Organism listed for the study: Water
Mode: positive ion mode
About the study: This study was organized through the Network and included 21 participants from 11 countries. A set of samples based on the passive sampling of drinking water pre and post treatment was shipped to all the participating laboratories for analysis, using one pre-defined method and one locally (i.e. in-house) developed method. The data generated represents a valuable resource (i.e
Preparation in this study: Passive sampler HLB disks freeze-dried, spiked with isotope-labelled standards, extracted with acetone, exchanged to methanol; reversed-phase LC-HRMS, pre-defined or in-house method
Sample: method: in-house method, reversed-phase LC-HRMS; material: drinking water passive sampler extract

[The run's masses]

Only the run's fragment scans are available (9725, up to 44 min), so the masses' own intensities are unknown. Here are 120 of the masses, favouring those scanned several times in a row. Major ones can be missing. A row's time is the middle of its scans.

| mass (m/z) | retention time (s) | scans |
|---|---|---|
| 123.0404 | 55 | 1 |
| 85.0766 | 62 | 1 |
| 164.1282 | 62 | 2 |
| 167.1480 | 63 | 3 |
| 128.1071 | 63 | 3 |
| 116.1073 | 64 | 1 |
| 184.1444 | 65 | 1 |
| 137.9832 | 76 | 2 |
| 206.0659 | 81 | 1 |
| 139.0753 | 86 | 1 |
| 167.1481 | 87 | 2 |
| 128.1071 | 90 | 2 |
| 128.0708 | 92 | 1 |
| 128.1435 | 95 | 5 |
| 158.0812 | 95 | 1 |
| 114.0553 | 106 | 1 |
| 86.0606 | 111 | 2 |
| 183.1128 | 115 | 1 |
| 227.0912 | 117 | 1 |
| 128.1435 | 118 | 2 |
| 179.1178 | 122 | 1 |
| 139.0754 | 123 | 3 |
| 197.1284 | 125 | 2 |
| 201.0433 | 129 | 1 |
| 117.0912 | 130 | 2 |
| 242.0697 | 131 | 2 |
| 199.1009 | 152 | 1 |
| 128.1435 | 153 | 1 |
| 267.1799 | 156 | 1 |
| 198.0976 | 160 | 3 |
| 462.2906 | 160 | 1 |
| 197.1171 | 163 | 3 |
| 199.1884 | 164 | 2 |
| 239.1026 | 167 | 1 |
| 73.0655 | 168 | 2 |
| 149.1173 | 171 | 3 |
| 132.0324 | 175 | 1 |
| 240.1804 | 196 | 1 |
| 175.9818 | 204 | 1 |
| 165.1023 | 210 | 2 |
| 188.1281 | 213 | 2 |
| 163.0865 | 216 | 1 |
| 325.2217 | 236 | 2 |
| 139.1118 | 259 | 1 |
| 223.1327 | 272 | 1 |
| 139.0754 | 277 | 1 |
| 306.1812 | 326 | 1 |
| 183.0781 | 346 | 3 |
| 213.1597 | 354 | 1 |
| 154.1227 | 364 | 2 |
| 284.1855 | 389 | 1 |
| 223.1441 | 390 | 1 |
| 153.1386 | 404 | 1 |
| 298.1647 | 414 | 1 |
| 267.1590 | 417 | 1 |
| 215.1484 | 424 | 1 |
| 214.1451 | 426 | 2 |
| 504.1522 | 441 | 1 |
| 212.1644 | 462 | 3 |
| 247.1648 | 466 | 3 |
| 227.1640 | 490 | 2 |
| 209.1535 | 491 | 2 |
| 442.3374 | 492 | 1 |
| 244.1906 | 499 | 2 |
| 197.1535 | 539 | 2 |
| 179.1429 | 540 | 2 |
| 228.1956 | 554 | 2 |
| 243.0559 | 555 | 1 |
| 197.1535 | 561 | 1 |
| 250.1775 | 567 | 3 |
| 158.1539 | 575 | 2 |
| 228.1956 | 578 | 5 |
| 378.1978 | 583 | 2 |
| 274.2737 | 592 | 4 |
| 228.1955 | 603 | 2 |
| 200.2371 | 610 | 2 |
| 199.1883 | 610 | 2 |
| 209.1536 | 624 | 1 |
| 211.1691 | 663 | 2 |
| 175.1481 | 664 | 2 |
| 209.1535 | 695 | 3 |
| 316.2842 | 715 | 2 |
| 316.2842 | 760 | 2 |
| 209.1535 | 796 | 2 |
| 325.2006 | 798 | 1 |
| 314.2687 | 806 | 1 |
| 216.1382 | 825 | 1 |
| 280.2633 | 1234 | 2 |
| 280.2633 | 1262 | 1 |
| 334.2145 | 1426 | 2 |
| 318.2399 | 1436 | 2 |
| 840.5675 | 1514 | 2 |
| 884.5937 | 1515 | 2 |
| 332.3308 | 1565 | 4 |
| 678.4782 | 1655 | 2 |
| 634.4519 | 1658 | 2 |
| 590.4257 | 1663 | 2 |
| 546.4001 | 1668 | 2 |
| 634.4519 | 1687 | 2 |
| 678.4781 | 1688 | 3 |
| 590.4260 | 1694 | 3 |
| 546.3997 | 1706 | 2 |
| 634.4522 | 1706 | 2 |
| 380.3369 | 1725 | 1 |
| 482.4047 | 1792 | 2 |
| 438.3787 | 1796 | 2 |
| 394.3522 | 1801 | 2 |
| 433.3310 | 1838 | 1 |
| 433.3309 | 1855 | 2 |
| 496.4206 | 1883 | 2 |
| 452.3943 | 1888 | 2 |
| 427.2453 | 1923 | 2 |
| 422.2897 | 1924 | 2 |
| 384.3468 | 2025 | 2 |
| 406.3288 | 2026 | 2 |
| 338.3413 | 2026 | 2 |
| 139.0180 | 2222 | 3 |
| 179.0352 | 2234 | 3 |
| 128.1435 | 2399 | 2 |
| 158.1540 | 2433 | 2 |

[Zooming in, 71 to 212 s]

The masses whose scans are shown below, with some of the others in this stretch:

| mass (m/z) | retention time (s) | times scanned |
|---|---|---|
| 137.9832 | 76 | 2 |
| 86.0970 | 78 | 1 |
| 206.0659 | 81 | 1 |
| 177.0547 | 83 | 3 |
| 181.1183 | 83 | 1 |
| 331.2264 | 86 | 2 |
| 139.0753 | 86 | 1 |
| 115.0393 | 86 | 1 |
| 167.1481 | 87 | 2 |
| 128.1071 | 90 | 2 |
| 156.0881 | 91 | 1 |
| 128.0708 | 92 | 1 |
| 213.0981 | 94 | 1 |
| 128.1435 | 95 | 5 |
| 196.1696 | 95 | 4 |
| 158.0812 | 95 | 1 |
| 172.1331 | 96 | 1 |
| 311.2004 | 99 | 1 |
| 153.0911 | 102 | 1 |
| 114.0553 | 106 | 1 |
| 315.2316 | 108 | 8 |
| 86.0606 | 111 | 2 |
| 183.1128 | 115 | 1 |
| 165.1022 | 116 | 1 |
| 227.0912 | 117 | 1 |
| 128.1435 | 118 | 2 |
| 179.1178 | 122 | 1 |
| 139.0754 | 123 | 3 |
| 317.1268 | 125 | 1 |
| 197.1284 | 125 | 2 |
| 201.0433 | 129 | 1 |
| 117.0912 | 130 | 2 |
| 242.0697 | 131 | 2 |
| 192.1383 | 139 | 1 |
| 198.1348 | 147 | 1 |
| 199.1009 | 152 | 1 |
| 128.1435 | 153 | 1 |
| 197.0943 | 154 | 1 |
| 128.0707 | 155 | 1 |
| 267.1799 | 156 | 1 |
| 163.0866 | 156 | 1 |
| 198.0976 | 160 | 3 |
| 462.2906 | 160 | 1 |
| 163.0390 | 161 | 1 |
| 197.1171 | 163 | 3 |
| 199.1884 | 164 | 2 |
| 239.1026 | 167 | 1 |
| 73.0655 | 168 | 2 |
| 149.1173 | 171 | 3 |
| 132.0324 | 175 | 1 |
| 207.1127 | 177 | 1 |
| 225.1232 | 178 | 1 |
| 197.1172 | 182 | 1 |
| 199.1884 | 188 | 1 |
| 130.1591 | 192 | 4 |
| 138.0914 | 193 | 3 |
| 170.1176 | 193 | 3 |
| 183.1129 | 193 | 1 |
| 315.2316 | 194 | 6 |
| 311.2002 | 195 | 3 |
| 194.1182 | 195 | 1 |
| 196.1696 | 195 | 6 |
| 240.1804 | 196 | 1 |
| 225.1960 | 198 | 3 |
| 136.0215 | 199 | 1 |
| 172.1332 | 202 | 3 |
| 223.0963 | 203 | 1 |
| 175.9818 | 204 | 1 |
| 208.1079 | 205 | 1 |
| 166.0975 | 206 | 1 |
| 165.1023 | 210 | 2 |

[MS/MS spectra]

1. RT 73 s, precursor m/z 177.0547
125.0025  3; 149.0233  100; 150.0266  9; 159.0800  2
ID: [M+H-H2O]+ of C10H10O4: Monoethyl phthalate, CCOC(=O)c1ccccc1C(=O)O, or an isomer much like it.
Candidates for C10H10O4 [M+H-H2O]+, with the chance of each: Monoethyl phthalate, CCOC(=O)c1ccccc1C(=O)O: 46% | not listed: 54%
Annotated peaks: 149.0233 C8H5O3+ (C2H4 lost)

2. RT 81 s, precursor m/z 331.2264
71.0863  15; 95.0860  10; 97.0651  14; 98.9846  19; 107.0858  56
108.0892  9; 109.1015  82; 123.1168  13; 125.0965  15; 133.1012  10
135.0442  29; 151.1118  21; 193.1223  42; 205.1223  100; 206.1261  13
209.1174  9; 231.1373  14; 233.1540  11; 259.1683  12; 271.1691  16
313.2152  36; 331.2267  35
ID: Composition C21H31O3+; not identified further.
Annotated peaks: 331.2267 C21H31O3+ precursor | 313.2152 C21H29O2+ (H2O lost) | 271.1691 C18H23O2+ (C3H8O lost) | 259.1683 C17H23O2+ (C4H8O lost) | 233.1540 C15H21O2+ (C6H10O lost) | 231.1373 C15H19O2+ | 209.1174 C12H17O3+ | 205.1223 C13H17O2+ | 193.1223 C12H17O2+ | 151.1118 C10H15O+ | 135.0442 C8H7O2+ | 133.1012 C10H13+ | 125.0965 C8H13O+ | 123.1168 C9H15+ | 109.1015 C8H13+ | 107.0858 C8H11+ | 97.0651 C6H9O+ | 95.0860 C7H11+ | 71.0863 C5H11+

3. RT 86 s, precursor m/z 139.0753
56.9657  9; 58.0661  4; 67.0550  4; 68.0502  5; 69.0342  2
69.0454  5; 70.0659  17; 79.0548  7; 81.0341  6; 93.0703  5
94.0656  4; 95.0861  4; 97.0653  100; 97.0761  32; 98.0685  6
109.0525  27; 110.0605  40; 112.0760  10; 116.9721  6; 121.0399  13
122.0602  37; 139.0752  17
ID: Precursor loses C2H2O to 97.0653. By mass alone: 110.0605 C6H8NO+, 97.0761 C5H9N2+, 97.0653 C6H9O+, 93.0703 C7H9+.

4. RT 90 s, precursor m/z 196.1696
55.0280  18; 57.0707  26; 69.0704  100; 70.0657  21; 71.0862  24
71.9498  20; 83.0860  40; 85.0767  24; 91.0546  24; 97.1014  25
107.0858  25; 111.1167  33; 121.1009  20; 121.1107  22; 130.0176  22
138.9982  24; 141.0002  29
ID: Composition C12H22NO+; not identified further.
Candidates for C12H21NO [M+H]+, with the chance of each: Cornifronin A, CCCCC(C)C=C(C)C=CC(N)=O: 17% | not listed: 83%
Annotated peaks: 121.1009 C9H13+ (C3H9NO lost) | 111.1167 C8H15+ (C4H7NO lost) | 107.0858 C8H11+ (C4H11NO lost) | 97.1014 C7H13+ (C5H9NO lost) | 91.0546 C7H7+ | 83.0860 C6H11+ | 71.0862 C5H11+ | 70.0657 C4H8N+ | 69.0704 C5H9+ | 57.0707 C4H9+

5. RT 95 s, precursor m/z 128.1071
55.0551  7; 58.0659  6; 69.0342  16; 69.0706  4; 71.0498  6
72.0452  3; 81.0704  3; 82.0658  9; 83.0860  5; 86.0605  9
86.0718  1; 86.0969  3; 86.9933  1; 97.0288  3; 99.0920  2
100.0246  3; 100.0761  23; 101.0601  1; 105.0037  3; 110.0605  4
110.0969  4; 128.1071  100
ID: Composition C7H14NO+; not identified further.
Annotated peaks: 128.1071 C7H14NO+ precursor | 110.0969 C7H12N+ (H2O lost) | 100.0761 C5H10NO+ (C2H4 lost) | 86.0969 C5H12N+ (C2H2O lost) | 86.0605 C4H8NO+ (C3H6 lost) | 83.0860 C6H11+ (CH3NO lost) | 82.0658 C5H8N+ (C2H6O lost) | 81.0704 C6H9+ (CH5NO lost) | 72.0452 C3H6NO+ (C4H8 lost) | 71.0498 C4H7O+ (C3H7N lost) | 69.0706 C5H9+ (C2H5NO lost) | 69.0342 C4H5O+ (C3H9N lost) | 58.0659 C3H8N+ (C4H6O lost) | 55.0551 C4H7+ (C3H7NO lost)

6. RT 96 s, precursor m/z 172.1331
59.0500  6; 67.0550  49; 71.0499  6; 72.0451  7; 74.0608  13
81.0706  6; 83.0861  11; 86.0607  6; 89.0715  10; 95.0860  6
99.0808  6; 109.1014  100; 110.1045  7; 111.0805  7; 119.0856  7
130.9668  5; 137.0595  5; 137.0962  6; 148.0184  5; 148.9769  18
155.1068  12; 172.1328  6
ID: C9H18NO2+; most likely C9H14O2 as [M+NH4]+. No structure assigned.
Annotated peaks: 172.1328 C9H18NO2+ precursor | 155.1068 C9H15O2+ (NH3 lost) | 137.0962 C9H13O+ (H2O + NH3 lost) | 119.0856 C9H11+ (2 H2O + NH3 lost) | 111.0805 C7H11O+ (C2H7NO lost) | 109.1014 C8H13+ (CH5NO2 lost) | 99.0808 C6H11O+ (C3H7NO lost) | 95.0860 C7H11+ (C2H7NO2 lost) | 83.0861 C6H11+ (C3H7NO2 lost) | 81.0706 C6H9+ (C3H9NO2 lost) | 71.0499 C4H7O+ | 67.0550 C5H7+ | 59.0500 C3H7O+

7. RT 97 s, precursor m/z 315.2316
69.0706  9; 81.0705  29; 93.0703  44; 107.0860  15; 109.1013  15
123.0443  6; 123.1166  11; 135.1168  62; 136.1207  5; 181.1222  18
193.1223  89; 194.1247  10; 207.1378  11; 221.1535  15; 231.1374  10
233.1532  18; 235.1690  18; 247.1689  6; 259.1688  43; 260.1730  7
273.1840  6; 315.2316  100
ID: C21H31O2+; most likely C21H30O2 as [M+H]+. No structure assigned.
Candidates for C21H30O2 [M+H]+, with the chance of each: delta9-Tetrahydrocannabinol, CCCCCc1cc(O)c2c(c1)OC(C)(C)C1CCC(C)=CC21: 21% | Cannabidiol, C=C(C)C1CCC(C)=CC1c1c(O)cc(CCCCC)cc1O: 19% | Isotetrahydrocannabinol, C=C(C)C1CCC2(C)CC1c1c(O)cc(CCCCC)cc1O2: 4% | C=C(C)C1CCC=C(C)C1c1c(O)cc(CCCCC)cc1O: 4% | CC=CC1CCC(C)=CC1c1c(O)cc(CCCCC)cc1O: 4% | not listed: 48%
Annotated peaks: 315.2316 C21H31O2+ precursor | 273.1840 C18H25O2+ (C3H6 lost) | 259.1688 C17H23O2+ (C4H8 lost) | 247.1689 C16H23O2+ (C5H8 lost) | 235.1690 C15H23O2+ (C6H8 lost) | 233.1532 C15H21O2+ (C6H10 lost) | 231.1374 C15H19O2+ (C6H12 lost) | 221.1535 C14H21O2+ (C7H10 lost) | 207.1378 C13H19O2+ | 193.1223 C12H17O2+ | 181.1222 C11H17O2+ | 135.1168 C10H15+ | 123.1166 C9H15+ | 123.0443 C7H7O2+ | 109.1013 C8H13+ | 107.0860 C8H11+ | 93.0703 C7H9+ | 81.0705 C6H9+ | 69.0706 C5H9+

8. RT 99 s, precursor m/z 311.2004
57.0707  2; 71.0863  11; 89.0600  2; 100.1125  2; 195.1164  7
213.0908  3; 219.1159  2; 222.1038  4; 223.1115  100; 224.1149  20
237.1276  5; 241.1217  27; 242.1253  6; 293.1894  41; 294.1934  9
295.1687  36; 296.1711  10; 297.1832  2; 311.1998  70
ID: [M+H]+ of C21H26O2: Cannabinol, CCCCCc1cc(O)c2c(c1)OC(C)(C)c1ccc(C)cc1-2, or an isomer much like it.
Candidates for C21H26O2 [M+H]+, with the chance of each: Cannabinol, CCCCCc1cc(O)c2c(c1)OC(C)(C)c1ccc(C)cc1-2: 36% | Cannabinodiol, C=C(C)c1ccc(C)cc1-c1c(O)cc(CCCCC)cc1O: 5% | 6,6,10-trimethyl-3-pentylbenzo[c]chromen-1-ol, CCCCCc1cc(O)c2c(c1)OC(C)(C)c1cccc(C)c1-2: 4% | not listed: 55%
Annotated peaks: 311.1998 C21H27O2+ precursor | 295.1687 C20H23O2+ (CH4 lost) | 293.1894 C21H25O+ (H2O lost) | 241.1217 C16H17O2+ (C5H10 lost) | 237.1276 C17H17O+ (C4H10O lost) | 223.1115 C16H15O+ (C5H12O lost) | 195.1164 C15H15+ | 71.0863 C5H11+

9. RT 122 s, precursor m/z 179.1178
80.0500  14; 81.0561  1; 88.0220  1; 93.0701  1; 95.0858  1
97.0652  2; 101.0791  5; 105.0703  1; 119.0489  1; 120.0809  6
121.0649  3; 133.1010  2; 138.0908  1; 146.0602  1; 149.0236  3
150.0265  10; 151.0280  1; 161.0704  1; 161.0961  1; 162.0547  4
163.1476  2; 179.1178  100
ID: Composition C10H15N2O+; not identified further.

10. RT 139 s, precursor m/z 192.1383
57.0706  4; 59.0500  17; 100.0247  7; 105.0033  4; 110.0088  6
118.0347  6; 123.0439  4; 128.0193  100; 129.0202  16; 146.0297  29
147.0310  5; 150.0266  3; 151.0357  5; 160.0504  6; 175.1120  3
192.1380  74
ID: Tentative composition C12H18NO+. The call may need more than this one scan. Some main peaks are unassigned, so the spectrum may be mixed.

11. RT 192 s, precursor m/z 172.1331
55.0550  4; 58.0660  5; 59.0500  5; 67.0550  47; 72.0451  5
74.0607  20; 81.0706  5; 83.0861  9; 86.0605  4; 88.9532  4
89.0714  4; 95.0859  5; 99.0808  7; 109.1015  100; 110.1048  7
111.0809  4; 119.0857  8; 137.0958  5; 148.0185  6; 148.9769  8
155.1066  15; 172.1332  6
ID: Composition C9H18NO2+; not identified further.
Annotated peaks: 172.1332 C9H18NO2+ precursor | 155.1066 C9H15O2+ (NH3 lost) | 137.0958 C9H13O+ (H2O + NH3 lost) | 119.0857 C9H11+ (2 H2O + NH3 lost) | 111.0809 C7H11O+ (C2H7NO lost) | 109.1015 C8H13+ (CH5NO2 lost) | 99.0808 C6H11O+ (C3H7NO lost) | 95.0859 C7H11+ (C2H7NO2 lost) | 83.0861 C6H11+ (C3H7NO2 lost) | 81.0706 C6H9+ (C3H9NO2 lost) | 67.0550 C5H7+ | 59.0500 C3H7O+

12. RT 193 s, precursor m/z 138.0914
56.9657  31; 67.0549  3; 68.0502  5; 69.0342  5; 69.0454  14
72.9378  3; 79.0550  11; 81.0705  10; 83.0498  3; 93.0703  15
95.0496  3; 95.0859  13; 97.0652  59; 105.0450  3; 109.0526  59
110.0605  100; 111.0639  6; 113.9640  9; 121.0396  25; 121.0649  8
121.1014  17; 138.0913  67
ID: Composition C8H12NO+; not identified further.
Annotated peaks: 138.0913 C8H12NO+ precursor | 121.0649 C8H9O+ (NH3 lost) | 110.0605 C6H8NO+ (C2H4 lost) | 109.0526 C6H7NO+• | 97.0652 C6H9O+ (C2H3N lost) | 95.0859 C7H11+ (HNCO lost) | 93.0703 C7H9+ (CH3NO lost) | 81.0705 C6H9+ (C2H3NO lost) | 79.0550 C6H7+ (C2H5NO lost) | 69.0342 C4H5O+ (C4H7N lost) | 68.0502 C4H6N+ (C4H6O lost)

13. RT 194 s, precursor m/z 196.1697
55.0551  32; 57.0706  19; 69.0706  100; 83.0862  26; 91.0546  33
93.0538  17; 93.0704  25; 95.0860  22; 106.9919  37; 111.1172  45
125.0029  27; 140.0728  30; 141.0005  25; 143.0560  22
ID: Composition C12H22NO+; not identified further.
Annotated peaks: 111.1172 C8H15+ (C4H7NO lost) | 95.0860 C7H11+ | 93.0704 C7H9+ | 91.0546 C7H7+ | 83.0862 C6H11+ | 69.0706 C5H9+ | 57.0706 C4H9+ | 55.0551 C4H7+

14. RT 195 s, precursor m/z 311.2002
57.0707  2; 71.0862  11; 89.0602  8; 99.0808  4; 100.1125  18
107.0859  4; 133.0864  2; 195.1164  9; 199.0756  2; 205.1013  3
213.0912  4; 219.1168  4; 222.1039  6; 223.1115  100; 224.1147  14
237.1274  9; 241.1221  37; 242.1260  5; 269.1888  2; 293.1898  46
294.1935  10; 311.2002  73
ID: [M+H]+ of C21H26O2: Cannabinol, CCCCCc1cc(O)c2c(c1)OC(C)(C)c1ccc(C)cc1-2, or an isomer much like it. Likely class: Benzopyrans.
Candidates for C21H26O2 [M+H]+, with the chance of each: Cannabinol, CCCCCc1cc(O)c2c(c1)OC(C)(C)c1ccc(C)cc1-2: 36% | Cannabinodiol, C=C(C)c1ccc(C)cc1-c1c(O)cc(CCCCC)cc1O: 5% | 6,6,10-trimethyl-3-pentylbenzo[c]chromen-1-ol, CCCCCc1cc(O)c2c(c1)OC(C)(C)c1cccc(C)c1-2: 4% | not listed: 55%
Annotated peaks: 311.2002 C21H27O2+ precursor | 293.1898 C21H25O+ (H2O lost) | 241.1221 C16H17O2+ (C5H10 lost) | 237.1274 C17H17O+ (C4H10O lost) | 223.1115 C16H15O+ (C5H12O lost) | 213.0912 C14H13O2+ (C7H14 lost) | 195.1164 C15H15+ | 107.0859 C8H11+ | 71.0862 C5H11+

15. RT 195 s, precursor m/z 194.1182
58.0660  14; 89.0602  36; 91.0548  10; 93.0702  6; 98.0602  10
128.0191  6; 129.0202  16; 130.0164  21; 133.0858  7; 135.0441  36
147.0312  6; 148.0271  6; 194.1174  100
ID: C11H16NO2+; most likely C11H15NO2 as [M+H]+. No structure assigned.
Candidates for C11H15NO2 [M+H]+, with the chance of each: CNC(C)Cc1cccc(C(=O)O)c1 (in silico): 7% | 1,3-Benzodioxolylbutanamine, CCC(N)Cc1ccc2c(c1)OCO2: 4% | not listed: 89%
Annotated peaks: 194.1174 C11H16NO2+ precursor | 135.0441 C8H7O2+ (C3H9N lost) | 98.0602 C5H8NO+ (C6H8O lost) | 93.0702 C7H9+ | 91.0548 C7H7+ | 58.0660 C3H8N+

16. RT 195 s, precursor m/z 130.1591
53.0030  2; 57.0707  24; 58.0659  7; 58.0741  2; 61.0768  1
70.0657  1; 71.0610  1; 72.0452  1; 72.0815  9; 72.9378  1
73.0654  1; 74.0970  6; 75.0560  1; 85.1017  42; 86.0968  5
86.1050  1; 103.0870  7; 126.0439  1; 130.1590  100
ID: Composition C8H20N+; not identified further. Likely class: Organonitrogen compounds.
Annotated peaks: 130.1590 C8H20N+ precursor | 86.0968 C5H12N+ (C3H8 lost) | 85.1017 C6H13+ (C2H7N lost) | 74.0970 C4H12N+ (C4H8 lost) | 72.0815 C4H10N+ (C4H10 lost) | 58.0659 C3H8N+ (C5H12 lost) | 57.0707 C4H9+ (C4H11N lost)

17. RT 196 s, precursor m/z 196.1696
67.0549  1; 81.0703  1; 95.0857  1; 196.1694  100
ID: Composition C12H22NO+; not identified further.
Annotated peaks: 196.1694 C12H22NO+ precursor | 95.0857 C7H11+ | 81.0703 C6H9+ | 67.0549 C5H7+

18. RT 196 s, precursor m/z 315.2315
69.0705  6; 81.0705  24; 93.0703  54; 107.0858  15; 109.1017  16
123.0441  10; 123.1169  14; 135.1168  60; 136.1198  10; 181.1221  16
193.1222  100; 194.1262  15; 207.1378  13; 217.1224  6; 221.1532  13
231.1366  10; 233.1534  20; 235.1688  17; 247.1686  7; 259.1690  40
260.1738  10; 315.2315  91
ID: C21H31O2+; most likely C21H30O2 as [M+H]+. No structure assigned.
Candidates for C21H30O2 [M+H]+, with the chance of each: delta9-Tetrahydrocannabinol, CCCCCc1cc(O)c2c(c1)OC(C)(C)C1CCC(C)=CC21: 21% | Cannabidiol, C=C(C)C1CCC(C)=CC1c1c(O)cc(CCCCC)cc1O: 19% | Isotetrahydrocannabinol, C=C(C)C1CCC2(C)CC1c1c(O)cc(CCCCC)cc1O2: 4% | C=C(C)C1CCC=C(C)C1c1c(O)cc(CCCCC)cc1O: 4% | CC=CC1CCC(C)=CC1c1c(O)cc(CCCCC)cc1O: 4% | not listed: 48%
Annotated peaks: 315.2315 C21H31O2+ precursor | 259.1690 C17H23O2+ (C4H8 lost) | 247.1686 C16H23O2+ (C5H8 lost) | 235.1688 C15H23O2+ (C6H8 lost) | 233.1534 C15H21O2+ (C6H10 lost) | 221.1532 C14H21O2+ (C7H10 lost) | 217.1224 C14H17O2+ (C7H14 lost) | 207.1378 C13H19O2+ | 193.1222 C12H17O2+ | 181.1221 C11H17O2+ | 135.1168 C10H15+ | 123.1169 C9H15+ | 123.0441 C7H7O2+ | 109.1017 C8H13+ | 107.0858 C8H11+ | 93.0703 C7H9+ | 81.0705 C6H9+ | 69.0705 C5H9+

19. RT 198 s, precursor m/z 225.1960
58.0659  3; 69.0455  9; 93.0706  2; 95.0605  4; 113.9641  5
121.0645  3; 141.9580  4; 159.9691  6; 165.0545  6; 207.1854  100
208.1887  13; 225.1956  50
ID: C13H25N2O+; most likely C13H24N2O as [M+H]+. No structure assigned.
Candidates for C13H24N2O [M+H]+, with the chance of each: 1-(1H-imidazol-2-yl)decan-1-ol, CCCCCCCCCC(O)c1ncc[nH]1: 36% | 1-(1H-imidazol-2-yl)decan-2-ol, CCCCCCCCC(O)Cc1ncc[nH]1: 12% | CCCCCCCCCC(O)c1cnc[nH]1 (in silico): 4% | not listed: 48%
Annotated peaks: 225.1956 C13H25N2O+ precursor | 207.1854 C13H23N2+ (H2O lost) | 95.0605 C5H7N2+ | 69.0455 C3H5N2+

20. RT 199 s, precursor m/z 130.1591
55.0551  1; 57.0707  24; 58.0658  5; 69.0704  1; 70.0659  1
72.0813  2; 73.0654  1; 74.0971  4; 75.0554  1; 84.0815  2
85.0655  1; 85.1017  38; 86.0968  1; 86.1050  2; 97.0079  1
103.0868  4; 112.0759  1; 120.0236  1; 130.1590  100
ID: Composition C8H20N+; not identified further. Likely class: Organonitrogen compounds.
Annotated peaks: 130.1590 C8H20N+ precursor | 85.1017 C6H13+ (C2H7N lost) | 74.0971 C4H12N+ (C4H8 lost) | 72.0813 C4H10N+ (C4H10 lost) | 58.0658 C3H8N+ (C5H12 lost) | 57.0707 C4H9+ (C4H11N lost)

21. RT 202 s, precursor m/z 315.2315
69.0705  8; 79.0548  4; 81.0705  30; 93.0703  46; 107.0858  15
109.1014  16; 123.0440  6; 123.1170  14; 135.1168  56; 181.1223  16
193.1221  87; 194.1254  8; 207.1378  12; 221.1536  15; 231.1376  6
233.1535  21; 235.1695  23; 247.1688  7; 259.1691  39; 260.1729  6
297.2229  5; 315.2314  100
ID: C21H31O2+; most likely C21H30O2 as [M+H]+. No structure assigned.
Candidates for C21H30O2 [M+H]+, with the chance of each: delta9-Tetrahydrocannabinol, CCCCCc1cc(O)c2c(c1)OC(C)(C)C1CCC(C)=CC21: 21% | Cannabidiol, C=C(C)C1CCC(C)=CC1c1c(O)cc(CCCCC)cc1O: 19% | Isotetrahydrocannabinol, C=C(C)C1CCC2(C)CC1c1c(O)cc(CCCCC)cc1O2: 4% | C=C(C)C1CCC=C(C)C1c1c(O)cc(CCCCC)cc1O: 4% | CC=CC1CCC(C)=CC1c1c(O)cc(CCCCC)cc1O: 4% | not listed: 48%
Annotated peaks: 315.2314 C21H31O2+ precursor | 259.1691 C17H23O2+ (C4H8 lost) | 247.1688 C16H23O2+ (C5H8 lost) | 235.1695 C15H23O2+ (C6H8 lost) | 233.1535 C15H21O2+ (C6H10 lost) | 231.1376 C15H19O2+ (C6H12 lost) | 221.1536 C14H21O2+ (C7H10 lost) | 207.1378 C13H19O2+ | 193.1221 C12H17O2+ | 181.1223 C11H17O2+ | 135.1168 C10H15+ | 123.1170 C9H15+ | 123.0440 C7H7O2+ | 109.1014 C8H13+ | 107.0858 C8H11+ | 93.0703 C7H9+ | 81.0705 C6H9+ | 79.0548 C6H7+ | 69.0705 C5H9+

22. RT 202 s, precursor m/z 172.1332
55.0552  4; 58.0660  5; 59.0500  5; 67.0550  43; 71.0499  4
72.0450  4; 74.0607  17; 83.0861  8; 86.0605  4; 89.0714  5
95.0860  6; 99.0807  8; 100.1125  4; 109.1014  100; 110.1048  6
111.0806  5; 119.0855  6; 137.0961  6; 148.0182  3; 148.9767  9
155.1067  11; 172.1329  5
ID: Composition C9H18NO2+; not identified further.
Annotated peaks: 172.1329 C9H18NO2+ precursor | 155.1067 C9H15O2+ (NH3 lost) | 137.0961 C9H13O+ (H2O + NH3 lost) | 119.0855 C9H11+ (2 H2O + NH3 lost) | 111.0806 C7H11O+ (C2H7NO lost) | 109.1014 C8H13+ (CH5NO2 lost) | 99.0807 C6H11O+ (C3H7NO lost) | 95.0860 C7H11+ (C2H7NO2 lost) | 83.0861 C6H11+ (C3H7NO2 lost) | 71.0499 C4H7O+ | 67.0550 C5H7+ | 59.0500 C3H7O+

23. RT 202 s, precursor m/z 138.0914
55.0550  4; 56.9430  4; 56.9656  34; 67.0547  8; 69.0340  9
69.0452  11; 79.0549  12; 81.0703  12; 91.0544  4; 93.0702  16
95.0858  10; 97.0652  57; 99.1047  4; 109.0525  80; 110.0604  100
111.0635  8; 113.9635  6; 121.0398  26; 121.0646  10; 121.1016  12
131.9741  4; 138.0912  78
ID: Composition C8H12NO+; not identified further.
Annotated peaks: 138.0912 C8H12NO+ precursor | 121.0646 C8H9O+ (NH3 lost) | 110.0604 C6H8NO+ (C2H4 lost) | 109.0525 C6H7NO+• | 97.0652 C6H9O+ (C2H3N lost) | 95.0858 C7H11+ (HNCO lost) | 93.0702 C7H9+ (CH3NO lost) | 91.0544 C7H7+ (CH5NO lost) | 81.0703 C6H9+ (C2H3NO lost) | 79.0549 C6H7+ (C2H5NO lost) | 69.0340 C4H5O+ (C4H7N lost) | 67.0547 C5H7+ (C3H5NO lost) | 55.0550 C4H7+ (C4H5NO lost)

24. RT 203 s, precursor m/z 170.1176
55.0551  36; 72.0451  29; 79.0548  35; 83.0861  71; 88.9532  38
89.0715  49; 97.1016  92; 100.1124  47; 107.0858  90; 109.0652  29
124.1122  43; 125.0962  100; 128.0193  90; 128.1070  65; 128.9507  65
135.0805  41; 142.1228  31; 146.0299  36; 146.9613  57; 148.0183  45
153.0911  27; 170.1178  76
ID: Composition C9H16NO2+; not identified further.
Annotated peaks: 170.1178 C9H16NO2+ precursor | 153.0911 C9H13O2+ (NH3 lost) | 142.1228 C8H16NO+ (CO lost) | 135.0805 C9H11O+ (H2O + NH3 lost) | 128.1070 C7H14NO+ (C2H2O lost) | 125.0962 C8H13O+ (CH3NO lost) | 124.1122 C8H14N+ (CH2O2 lost) | 109.0652 C7H9O+ (C2H7NO lost) | 107.0858 C8H11+ (CH5NO2 lost) | 100.1124 C6H14N+ (C3H2O2 lost) | 97.1016 C7H13+ (C2H3NO2 lost) | 83.0861 C6H11+ (C3H5NO2 lost) | 79.0548 C6H7+ (C3H9NO2 lost) | 72.0451 C3H6NO+ (C6H10O lost) | 55.0551 C4H7+

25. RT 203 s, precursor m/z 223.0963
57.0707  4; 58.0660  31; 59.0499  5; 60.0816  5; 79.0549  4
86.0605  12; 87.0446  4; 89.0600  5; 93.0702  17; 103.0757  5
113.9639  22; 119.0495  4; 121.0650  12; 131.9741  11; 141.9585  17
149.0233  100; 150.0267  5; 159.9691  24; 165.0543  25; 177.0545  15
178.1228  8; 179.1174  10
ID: C12H15O4+; most likely C12H14O4 as [M+H]+. No structure assigned.
Candidates for C12H14O4 [M+H]+, with the chance of each: Diethyl phthalate, CCOC(=O)c1ccccc1C(=O)OCC: 28% | not listed: 72%
Annotated peaks: 177.0545 C10H9O3+ (C2H6O lost) | 165.0543 C9H9O3+ (C3H6O lost) | 149.0233 C8H5O3+ (C4H10O lost) | 121.0650 C8H9O+ | 119.0495 C8H7O+ | 103.0757 C5H11O2+ | 93.0702 C7H9+ | 89.0600 C4H9O2+ | 87.0446 C4H7O2+ | 59.0499 C3H7O+

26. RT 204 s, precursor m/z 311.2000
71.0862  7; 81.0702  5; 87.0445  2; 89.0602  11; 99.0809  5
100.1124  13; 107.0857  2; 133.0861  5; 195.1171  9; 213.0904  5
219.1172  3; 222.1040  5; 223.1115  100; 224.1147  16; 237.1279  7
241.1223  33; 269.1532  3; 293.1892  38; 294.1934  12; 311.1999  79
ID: [M+H]+ of C21H26O2: Cannabinol, CCCCCc1cc(O)c2c(c1)OC(C)(C)c1ccc(C)cc1-2, or an isomer much like it. Likely class: Benzopyrans.
Candidates for C21H26O2 [M+H]+, with the chance of each: Cannabinol, CCCCCc1cc(O)c2c(c1)OC(C)(C)c1ccc(C)cc1-2: 36% | Cannabinodiol, C=C(C)c1ccc(C)cc1-c1c(O)cc(CCCCC)cc1O: 5% | 6,6,10-trimethyl-3-pentylbenzo[c]chromen-1-ol, CCCCCc1cc(O)c2c(c1)OC(C)(C)c1cccc(C)c1-2: 4% | not listed: 55%
Annotated peaks: 311.1999 C21H27O2+ precursor | 293.1892 C21H25O+ (H2O lost) | 241.1223 C16H17O2+ (C5H10 lost) | 237.1279 C17H17O+ (C4H10O lost) | 223.1115 C16H15O+ (C5H12O lost) | 213.0904 C14H13O2+ (C7H14 lost) | 195.1171 C15H15+ | 99.0809 C6H11O+ | 81.0702 C6H9+ | 71.0862 C5H11+

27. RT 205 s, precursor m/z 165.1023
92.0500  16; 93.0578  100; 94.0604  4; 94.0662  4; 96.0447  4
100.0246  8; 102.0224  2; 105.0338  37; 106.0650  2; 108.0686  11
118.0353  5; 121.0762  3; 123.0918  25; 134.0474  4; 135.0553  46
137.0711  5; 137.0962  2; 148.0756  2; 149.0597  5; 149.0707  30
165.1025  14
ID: C9H13N2O+; most likely C9H12N2O as [M+H]+. No structure assigned.
Annotated peaks: 165.1025 C9H13N2O+ precursor | 149.0707 C8H9N2O+ (CH4 lost) | 137.0711 C7H9N2O+ (C2H4 lost) | 135.0553 C7H7N2O+ (C2H6 lost) | 123.0918 C7H11N2+ (C2H2O lost) | 108.0686 C6H8N2+• | 105.0338 C7H5O+ (C2H8N2 lost) | 96.0447 C5H6NO+ (C4H7N lost) | 93.0578 C6H7N+• | 92.0500 C6H6N+ (C3H7NO lost)

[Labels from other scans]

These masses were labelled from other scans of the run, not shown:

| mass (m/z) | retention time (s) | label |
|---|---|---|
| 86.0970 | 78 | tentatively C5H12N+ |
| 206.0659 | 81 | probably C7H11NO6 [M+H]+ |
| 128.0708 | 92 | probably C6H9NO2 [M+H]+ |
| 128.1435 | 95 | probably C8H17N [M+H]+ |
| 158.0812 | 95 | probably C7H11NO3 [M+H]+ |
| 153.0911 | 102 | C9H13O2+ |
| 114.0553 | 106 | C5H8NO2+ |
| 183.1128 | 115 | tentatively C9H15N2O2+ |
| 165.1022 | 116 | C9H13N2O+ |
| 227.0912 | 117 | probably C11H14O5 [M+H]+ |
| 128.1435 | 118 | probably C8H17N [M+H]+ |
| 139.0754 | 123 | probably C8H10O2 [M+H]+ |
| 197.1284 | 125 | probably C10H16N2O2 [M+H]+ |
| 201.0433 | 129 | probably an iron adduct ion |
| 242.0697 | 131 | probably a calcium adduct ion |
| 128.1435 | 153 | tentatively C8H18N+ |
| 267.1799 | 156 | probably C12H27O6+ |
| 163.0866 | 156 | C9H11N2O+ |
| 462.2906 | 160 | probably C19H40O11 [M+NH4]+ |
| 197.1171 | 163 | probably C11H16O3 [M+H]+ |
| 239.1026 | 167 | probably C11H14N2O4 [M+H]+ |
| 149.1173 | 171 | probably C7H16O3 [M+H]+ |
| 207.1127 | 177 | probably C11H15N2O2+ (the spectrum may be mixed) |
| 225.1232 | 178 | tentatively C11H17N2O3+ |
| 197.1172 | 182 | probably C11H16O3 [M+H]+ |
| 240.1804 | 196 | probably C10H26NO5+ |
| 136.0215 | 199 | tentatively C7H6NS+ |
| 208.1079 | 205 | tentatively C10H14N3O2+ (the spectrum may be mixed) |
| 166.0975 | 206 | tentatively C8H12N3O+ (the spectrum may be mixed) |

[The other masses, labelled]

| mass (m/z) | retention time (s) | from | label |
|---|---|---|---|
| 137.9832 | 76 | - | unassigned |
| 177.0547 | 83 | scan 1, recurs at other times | Monoethyl phthalate or an isomer, C10H10O4 [M+H-H2O]+, usually a lab contaminant (perhaps background, or a peak's tail) |
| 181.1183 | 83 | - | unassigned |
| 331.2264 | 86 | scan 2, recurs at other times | C21H31O3+ (perhaps background, or a peak's tail) |
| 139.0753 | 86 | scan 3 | unassigned |
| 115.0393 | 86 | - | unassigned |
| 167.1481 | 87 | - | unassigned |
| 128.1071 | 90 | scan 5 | C7H14NO+ |
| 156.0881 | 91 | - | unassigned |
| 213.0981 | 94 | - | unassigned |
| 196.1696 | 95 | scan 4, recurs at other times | C12H22NO+ (perhaps background, or a peak's tail) |
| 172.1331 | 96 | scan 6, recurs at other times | probably C9H14O2 [M+NH4]+ (perhaps background, or a peak's tail) |
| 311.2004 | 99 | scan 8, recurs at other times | Cannabinol or an isomer, C21H26O2 [M+H]+ (perhaps background, or a peak's tail) |
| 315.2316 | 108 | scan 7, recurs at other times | probably C21H30O2 [M+H]+ (perhaps background, or a peak's tail) |
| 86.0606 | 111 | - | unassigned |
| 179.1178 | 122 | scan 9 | probably C10H15N2O+ |
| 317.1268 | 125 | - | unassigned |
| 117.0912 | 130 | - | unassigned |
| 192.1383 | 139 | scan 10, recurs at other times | tentatively C12H18NO+ (the spectrum may be mixed) (perhaps background, or a peak's tail) |
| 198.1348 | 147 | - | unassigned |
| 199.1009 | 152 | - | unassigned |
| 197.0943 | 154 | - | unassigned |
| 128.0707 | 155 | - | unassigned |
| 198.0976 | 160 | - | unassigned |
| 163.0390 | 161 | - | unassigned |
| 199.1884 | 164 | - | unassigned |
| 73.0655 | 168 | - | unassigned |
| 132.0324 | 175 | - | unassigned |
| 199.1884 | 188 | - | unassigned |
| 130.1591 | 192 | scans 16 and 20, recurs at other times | C8H20N+ (perhaps background, or a peak's tail) |
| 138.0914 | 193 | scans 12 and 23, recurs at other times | C8H12NO+ (perhaps background, or a peak's tail) |
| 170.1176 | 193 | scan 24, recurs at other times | C9H16NO2+ (perhaps background, or a peak's tail) |
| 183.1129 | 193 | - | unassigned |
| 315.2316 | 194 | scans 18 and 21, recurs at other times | probably C21H30O2 [M+H]+ (perhaps background, or a peak's tail) |
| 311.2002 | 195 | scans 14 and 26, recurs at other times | Cannabinol or an isomer, C21H26O2 [M+H]+ (perhaps background, or a peak's tail) |
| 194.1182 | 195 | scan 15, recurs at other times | probably C11H15NO2 [M+H]+ (perhaps background, or a peak's tail) |
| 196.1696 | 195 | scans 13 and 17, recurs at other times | C12H22NO+ (perhaps background, or a peak's tail) |
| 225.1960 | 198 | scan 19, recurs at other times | probably C13H24N2O [M+H]+ (perhaps background, or a peak's tail) |
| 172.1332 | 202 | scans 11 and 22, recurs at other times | C9H18NO2+ (perhaps background, or a peak's tail) |
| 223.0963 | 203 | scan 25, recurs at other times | probably C12H14O4 [M+H]+ (perhaps background, or a peak's tail) |
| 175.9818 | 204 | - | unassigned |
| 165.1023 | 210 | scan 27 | probably C9H12N2O [M+H]+ |